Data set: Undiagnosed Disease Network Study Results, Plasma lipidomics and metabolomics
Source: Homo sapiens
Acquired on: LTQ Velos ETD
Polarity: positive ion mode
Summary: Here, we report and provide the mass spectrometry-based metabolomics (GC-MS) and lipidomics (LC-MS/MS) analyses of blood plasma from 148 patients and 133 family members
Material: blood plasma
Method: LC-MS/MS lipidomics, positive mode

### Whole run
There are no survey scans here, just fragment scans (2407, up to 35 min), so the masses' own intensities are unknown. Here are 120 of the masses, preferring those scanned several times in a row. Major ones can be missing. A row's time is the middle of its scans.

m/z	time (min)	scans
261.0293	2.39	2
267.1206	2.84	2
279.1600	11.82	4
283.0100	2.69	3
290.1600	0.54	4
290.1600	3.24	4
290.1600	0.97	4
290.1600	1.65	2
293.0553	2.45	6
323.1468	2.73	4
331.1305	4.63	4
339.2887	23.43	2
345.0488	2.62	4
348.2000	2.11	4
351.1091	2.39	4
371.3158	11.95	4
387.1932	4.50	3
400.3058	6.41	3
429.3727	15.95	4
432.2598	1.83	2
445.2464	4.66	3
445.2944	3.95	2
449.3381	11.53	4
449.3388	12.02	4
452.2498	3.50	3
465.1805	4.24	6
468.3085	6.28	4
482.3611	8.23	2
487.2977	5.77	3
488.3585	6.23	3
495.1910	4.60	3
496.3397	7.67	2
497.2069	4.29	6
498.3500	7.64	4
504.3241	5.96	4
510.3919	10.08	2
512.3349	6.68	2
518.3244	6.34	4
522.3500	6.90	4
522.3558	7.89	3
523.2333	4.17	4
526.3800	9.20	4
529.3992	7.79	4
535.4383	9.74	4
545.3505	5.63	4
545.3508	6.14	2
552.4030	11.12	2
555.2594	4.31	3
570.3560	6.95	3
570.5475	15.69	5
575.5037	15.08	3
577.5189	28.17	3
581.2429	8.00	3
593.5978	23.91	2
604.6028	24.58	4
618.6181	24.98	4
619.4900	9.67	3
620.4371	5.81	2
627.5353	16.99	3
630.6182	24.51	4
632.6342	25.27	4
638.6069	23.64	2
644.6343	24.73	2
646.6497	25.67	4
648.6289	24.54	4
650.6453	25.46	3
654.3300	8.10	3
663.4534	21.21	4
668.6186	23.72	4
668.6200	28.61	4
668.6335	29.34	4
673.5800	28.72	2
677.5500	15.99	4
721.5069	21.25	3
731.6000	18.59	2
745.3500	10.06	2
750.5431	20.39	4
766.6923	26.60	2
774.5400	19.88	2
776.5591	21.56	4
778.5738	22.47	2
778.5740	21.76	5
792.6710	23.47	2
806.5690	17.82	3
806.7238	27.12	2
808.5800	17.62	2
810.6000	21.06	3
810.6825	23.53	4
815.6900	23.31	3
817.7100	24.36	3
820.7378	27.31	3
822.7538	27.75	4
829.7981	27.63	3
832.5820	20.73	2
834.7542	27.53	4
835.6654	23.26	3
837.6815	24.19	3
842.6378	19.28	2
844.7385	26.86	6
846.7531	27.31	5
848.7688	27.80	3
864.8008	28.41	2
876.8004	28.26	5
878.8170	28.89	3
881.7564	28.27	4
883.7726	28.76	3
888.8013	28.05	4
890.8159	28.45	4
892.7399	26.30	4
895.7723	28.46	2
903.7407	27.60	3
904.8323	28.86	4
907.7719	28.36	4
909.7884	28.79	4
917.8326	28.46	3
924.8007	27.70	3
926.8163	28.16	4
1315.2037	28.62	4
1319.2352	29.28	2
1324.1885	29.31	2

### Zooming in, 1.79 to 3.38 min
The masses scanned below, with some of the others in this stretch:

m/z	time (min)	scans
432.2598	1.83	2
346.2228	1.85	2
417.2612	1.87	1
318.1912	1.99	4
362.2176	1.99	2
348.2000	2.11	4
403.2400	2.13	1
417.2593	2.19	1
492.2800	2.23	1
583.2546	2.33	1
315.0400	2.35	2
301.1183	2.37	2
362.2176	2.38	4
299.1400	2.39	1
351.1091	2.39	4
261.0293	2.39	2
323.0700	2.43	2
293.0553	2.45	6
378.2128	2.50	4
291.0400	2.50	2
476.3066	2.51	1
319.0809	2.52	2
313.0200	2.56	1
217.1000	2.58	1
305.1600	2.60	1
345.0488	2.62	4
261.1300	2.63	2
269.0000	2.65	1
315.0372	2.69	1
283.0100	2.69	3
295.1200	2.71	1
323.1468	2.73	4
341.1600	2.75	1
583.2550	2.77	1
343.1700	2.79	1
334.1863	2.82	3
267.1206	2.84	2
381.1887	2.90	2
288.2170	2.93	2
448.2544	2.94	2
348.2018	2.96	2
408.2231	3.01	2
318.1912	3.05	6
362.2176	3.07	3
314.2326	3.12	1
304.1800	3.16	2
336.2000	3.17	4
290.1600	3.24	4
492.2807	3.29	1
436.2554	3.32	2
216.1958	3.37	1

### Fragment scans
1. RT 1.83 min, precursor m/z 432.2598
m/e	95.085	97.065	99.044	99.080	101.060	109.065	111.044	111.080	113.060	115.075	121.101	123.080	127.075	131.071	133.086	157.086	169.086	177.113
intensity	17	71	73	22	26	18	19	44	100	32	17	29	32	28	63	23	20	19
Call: Ranked ion formulas (unconfirmed): C21H38NO8+, score 0.68. If right, neutral C21H34O8, [M+NH4]+. Assuming C21H38NO8+: fragment formulas: 177.113 C8H17O4+, 169.086 C9H13O3+, 157.086 C8H13O3+, 133.086 C6H13O3+, 131.071 C6H11O3+, 127.075 C7H11O2+, 123.080 C8H11O+, 121.101 C9H13+, 115.075 C6H11O2+, 113.060 C6H9O2+, 111.080 C7H11O+, 111.044 C6H7O2+, 109.065 C7H9O+, 101.060 C5H9O2+, 99.080 C6H11O+, 99.044 C5H7O2+, 97.065 C6H9O+, 95.085 C7H11+. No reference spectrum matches.

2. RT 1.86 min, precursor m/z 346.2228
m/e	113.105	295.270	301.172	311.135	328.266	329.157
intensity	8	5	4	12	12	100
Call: Composition C17H32NO6+; not identified further. A better scan would help confirm this. Some main peaks are unassigned, so the spectrum may be mixed.

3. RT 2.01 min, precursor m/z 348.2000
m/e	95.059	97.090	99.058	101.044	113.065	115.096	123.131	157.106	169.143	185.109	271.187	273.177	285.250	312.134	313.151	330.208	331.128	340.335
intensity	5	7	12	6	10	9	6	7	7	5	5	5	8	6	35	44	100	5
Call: Tentative composition C16H30NO7+. A better scan would help confirm this. Some main peaks are unassigned, so the spectrum may be mixed.

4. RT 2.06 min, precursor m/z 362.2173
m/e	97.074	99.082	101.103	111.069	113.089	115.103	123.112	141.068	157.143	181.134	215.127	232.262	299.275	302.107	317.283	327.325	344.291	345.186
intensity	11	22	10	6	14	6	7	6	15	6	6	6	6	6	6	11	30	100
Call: Composition C17H32NO7+; not identified further. A better scan would help confirm this.

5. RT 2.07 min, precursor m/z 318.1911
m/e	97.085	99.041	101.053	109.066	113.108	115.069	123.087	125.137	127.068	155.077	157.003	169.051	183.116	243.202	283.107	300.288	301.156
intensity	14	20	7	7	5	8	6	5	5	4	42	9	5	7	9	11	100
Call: Composition C15H28NO6+; not identified further. A better scan would help confirm this. Some main peaks are unassigned, so the spectrum may be mixed.

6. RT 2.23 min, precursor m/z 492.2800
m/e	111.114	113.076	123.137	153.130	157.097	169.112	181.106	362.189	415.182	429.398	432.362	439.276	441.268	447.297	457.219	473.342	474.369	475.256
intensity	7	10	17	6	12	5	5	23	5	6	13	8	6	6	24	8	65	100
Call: Composition C23H42NO10+; not identified further. A better scan would help confirm this.

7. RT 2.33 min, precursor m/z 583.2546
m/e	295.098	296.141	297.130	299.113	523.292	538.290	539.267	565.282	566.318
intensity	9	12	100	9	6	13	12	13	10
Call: Composition C33H35N4O6+; not identified further. A better scan would help confirm this.

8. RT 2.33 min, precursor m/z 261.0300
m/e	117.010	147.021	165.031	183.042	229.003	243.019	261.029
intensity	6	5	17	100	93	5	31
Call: Likely metal adduct ion. Confidence 0.72.

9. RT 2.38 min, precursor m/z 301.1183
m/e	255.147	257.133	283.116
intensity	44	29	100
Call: Tentative composition C16H17N2O4+. Some main peaks are unassigned, so the spectrum may be mixed.

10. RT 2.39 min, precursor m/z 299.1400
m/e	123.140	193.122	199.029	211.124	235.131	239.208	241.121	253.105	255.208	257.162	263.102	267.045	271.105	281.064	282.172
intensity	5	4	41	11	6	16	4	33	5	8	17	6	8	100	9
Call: Tentative composition C17H19N2O3+. A better scan would help confirm this.

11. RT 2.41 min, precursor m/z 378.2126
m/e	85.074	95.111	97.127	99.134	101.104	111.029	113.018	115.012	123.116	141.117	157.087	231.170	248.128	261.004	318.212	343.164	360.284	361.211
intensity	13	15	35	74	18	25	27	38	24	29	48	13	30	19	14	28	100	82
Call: Small ions: 123.116 C9H15+. No formula scored well. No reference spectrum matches.

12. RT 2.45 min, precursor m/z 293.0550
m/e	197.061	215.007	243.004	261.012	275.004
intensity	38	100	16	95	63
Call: Likely inorganic or metal-containing ion. A better scan would help confirm this. Confidence 0.78.

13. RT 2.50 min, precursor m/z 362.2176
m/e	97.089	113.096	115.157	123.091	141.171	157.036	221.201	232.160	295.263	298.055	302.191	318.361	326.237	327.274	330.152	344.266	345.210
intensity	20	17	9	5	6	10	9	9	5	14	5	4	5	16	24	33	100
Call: Composition C17H32NO7+; not identified further. A better scan would help confirm this.

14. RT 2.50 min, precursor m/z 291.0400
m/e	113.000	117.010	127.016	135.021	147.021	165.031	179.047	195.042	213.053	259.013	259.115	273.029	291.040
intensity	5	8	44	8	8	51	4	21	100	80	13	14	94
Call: Likely metal adduct ion. Confidence 0.50.

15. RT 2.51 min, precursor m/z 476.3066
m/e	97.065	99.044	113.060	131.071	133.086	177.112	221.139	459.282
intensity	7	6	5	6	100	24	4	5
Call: [M+NH4]+ of C20H42O11, probably decaethylene glycol, OCCOCCOCCOCCOCCOCCOCCOCCOCCOCCO. Confidence 0.84. Class: Organooxygen compounds.
Ranked candidates for C20H42O11 [M+NH4]+: decaethylene glycol, OCCOCCOCCOCCOCCOCCOCCOCCOCCOCCO: 0.84 | something else: 0.16
Annotated peaks: 97.065 = C6H9O+ | 99.044 = C5H7O2+ | 113.060 = C6H9O2+ | 131.071 = C6H11O3+ | 133.086 = C6H13O3+ | 177.112 = C8H17O4+ | 221.139 = C10H21O5+ | 459.282 = C20H43O11+

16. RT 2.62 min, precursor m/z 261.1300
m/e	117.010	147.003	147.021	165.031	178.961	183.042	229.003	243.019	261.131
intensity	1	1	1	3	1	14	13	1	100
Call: Tentative composition C10H22NaO6+. This ion alone may not settle the call.

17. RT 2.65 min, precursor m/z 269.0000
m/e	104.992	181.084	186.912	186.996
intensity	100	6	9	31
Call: Probably not a sample metabolite as such: salt cluster ion, C6H9O6Na4+. A better scan would help confirm this. Confidence 0.89.

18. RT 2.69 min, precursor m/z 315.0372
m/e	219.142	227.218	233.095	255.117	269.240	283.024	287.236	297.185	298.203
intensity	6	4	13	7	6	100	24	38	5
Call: Likely inorganic or metal-containing ion. A better scan would help confirm this. Confidence 0.78.

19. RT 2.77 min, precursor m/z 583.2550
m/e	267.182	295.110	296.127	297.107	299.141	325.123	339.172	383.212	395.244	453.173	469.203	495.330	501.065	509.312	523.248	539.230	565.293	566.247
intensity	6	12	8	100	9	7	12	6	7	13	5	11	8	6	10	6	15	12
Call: Tentative composition C33H35N4O6+. Confidence 0.54.
Annotated peaks: 295.110 = C20H13N3+• | 297.107 = C13H17N2O6+ | 299.141 = C17H19N2O3+ | 325.123 = C23H17O2+ | 339.172 = C20H23N2O3+ | 383.212 = C26H27N2O+ | 539.230 = C31H31N4O5+

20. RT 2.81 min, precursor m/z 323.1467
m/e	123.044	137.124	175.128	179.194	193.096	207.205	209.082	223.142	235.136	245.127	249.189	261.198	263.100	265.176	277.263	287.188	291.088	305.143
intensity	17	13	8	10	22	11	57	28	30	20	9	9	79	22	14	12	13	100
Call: Tentative composition C15H24NaO6+. A better scan would help confirm this.

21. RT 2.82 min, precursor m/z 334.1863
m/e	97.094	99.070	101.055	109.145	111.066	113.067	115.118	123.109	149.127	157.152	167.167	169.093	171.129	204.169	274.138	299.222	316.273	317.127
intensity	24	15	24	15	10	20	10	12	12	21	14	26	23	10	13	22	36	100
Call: Composition C15H28NO7+; not identified further. A better scan would help confirm this.

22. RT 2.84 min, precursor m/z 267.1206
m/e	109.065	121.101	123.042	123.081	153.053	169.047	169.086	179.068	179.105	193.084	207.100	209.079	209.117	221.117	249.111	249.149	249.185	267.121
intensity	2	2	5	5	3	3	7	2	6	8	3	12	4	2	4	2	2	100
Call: C12H20NaO5+; most likely C12H20O5 as [M+Na]+. No structure assigned. Confidence 0.82.
Annotated peaks: 109.065 = C7H9O+ | 121.101 = C9H13+ | 123.042 = C5H8NaO2+ | 123.081 = C8H11O+ | 153.053 = C6H10NaO3+ | 169.047 = C6H10NaO4+ | 169.086 = C9H13O3+ | 179.068 = C8H12NaO3+ | 179.105 = C9H16NaO2+ | 193.084 = C9H14NaO3+ | 207.100 = C10H16NaO3+ | 209.079 = C9H14NaO4+ | 209.117 = C12H17O3+ | 249.111 = C12H18NaO4+ | 267.121 = precursor

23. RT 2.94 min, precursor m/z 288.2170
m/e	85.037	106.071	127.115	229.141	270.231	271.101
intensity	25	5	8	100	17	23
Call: Tentative composition C15H30NO4+.

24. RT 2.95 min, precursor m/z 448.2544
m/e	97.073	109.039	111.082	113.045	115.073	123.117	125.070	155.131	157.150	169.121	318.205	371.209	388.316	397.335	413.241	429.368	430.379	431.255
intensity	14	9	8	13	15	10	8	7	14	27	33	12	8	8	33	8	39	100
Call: Tentative composition C21H38NO9+. This ion alone may not settle the call.

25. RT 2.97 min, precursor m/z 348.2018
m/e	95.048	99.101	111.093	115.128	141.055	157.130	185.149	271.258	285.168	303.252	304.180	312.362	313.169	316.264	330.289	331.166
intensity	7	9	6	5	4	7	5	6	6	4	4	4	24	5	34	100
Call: Tentative composition C16H30NO7+. A better scan would help confirm this.

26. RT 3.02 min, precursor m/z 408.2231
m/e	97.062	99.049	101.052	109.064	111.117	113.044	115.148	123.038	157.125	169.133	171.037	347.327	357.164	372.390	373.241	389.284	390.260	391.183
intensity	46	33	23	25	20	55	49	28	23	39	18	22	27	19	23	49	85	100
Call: Small ions: 115.148 C8H19+, 111.117 C8H15+. No formula scored well. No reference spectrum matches.

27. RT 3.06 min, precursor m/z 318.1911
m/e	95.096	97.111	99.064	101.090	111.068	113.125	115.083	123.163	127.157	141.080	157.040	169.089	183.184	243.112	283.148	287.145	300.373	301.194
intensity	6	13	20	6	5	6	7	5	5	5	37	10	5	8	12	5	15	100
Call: Composition C15H28NO6+; not identified further. A better scan would help confirm this. Some main peaks are unassigned, so the spectrum may be mixed.

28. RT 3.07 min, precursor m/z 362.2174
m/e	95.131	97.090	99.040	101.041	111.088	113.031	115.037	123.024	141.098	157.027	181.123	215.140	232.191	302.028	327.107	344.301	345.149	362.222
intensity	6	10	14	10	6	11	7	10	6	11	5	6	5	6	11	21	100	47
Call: Composition C17H32NO7+; not identified further. A better scan would help confirm this. Some main peaks are unassigned, so the spectrum may be mixed.

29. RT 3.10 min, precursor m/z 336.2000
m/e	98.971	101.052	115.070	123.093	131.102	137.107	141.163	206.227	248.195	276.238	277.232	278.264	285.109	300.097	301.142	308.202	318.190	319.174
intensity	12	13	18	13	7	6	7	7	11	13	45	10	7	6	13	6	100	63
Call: Losses from the precursor: NH3 to 319.174, H2O to 318.190. Small ions: 137.107 C8H13N2+. No formula scored well. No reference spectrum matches.

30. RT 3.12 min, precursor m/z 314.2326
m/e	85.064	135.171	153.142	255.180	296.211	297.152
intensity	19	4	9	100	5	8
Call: Tentative composition C17H32NO4+. A better scan would help confirm this.

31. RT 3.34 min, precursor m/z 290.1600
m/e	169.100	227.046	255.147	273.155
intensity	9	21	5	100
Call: Composition C13H24NO6+; not identified further. A better scan would help confirm this.

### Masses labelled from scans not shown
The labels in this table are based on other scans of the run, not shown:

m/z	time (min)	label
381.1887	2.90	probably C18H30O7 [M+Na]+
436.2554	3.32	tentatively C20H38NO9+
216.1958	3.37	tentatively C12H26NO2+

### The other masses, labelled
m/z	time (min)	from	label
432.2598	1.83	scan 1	no label
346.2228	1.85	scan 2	probably C17H32NO6+ (the spectrum may be mixed)
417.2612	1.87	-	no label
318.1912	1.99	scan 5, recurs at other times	probably C15H28NO6+ (the spectrum may be mixed) (perhaps background, or a peak's tail)
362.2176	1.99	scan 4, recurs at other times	probably C17H32NO7+ (perhaps background, or a peak's tail)
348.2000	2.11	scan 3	tentatively C16H30NO7+ (the spectrum may be mixed)
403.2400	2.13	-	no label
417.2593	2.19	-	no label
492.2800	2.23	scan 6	probably C23H42NO10+
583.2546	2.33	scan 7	probably C33H35N4O6+
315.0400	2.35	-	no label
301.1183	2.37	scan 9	tentatively C16H17N2O4+ (the spectrum may be mixed)
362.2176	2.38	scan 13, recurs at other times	probably C17H32NO7+ (perhaps background, or a peak's tail)
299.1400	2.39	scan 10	tentatively C17H19N2O3+
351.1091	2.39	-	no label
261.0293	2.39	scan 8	probably a metal adduct ion
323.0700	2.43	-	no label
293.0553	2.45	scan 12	probably an inorganic or metal-containing ion
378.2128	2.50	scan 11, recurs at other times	no label (perhaps background, or a peak's tail)
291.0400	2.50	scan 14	probably a metal adduct ion
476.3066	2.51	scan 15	likely decaethylene glycol, C20H42O11 [M+NH4]+, usually a lab contaminant
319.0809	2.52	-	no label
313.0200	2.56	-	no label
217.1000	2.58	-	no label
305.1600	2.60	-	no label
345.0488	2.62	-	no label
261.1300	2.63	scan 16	tentatively C10H22NaO6+
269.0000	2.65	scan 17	probably a salt cluster ion
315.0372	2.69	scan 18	probably an inorganic or metal-containing ion
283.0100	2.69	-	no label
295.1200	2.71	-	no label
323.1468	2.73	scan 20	tentatively C15H24NaO6+
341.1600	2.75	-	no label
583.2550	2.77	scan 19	tentatively C33H35N4O6+
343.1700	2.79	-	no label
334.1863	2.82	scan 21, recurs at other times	probably C15H28NO7+ (perhaps background, or a peak's tail)
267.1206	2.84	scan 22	probably C12H20O5 [M+Na]+
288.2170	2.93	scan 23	tentatively C15H30NO4+
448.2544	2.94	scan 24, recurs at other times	tentatively C21H38NO9+ (perhaps background, or a peak's tail)
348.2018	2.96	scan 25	tentatively C16H30NO7+
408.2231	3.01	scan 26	no label
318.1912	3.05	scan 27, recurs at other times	probably C15H28NO6+ (the spectrum may be mixed) (perhaps background, or a peak's tail)
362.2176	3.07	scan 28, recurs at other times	probably C17H32NO7+ (the spectrum may be mixed) (perhaps background, or a peak's tail)
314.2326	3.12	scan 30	tentatively C17H32NO4+
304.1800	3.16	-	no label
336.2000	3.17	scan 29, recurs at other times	no label (perhaps background, or a peak's tail)
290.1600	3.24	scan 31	probably C13H24NO6+
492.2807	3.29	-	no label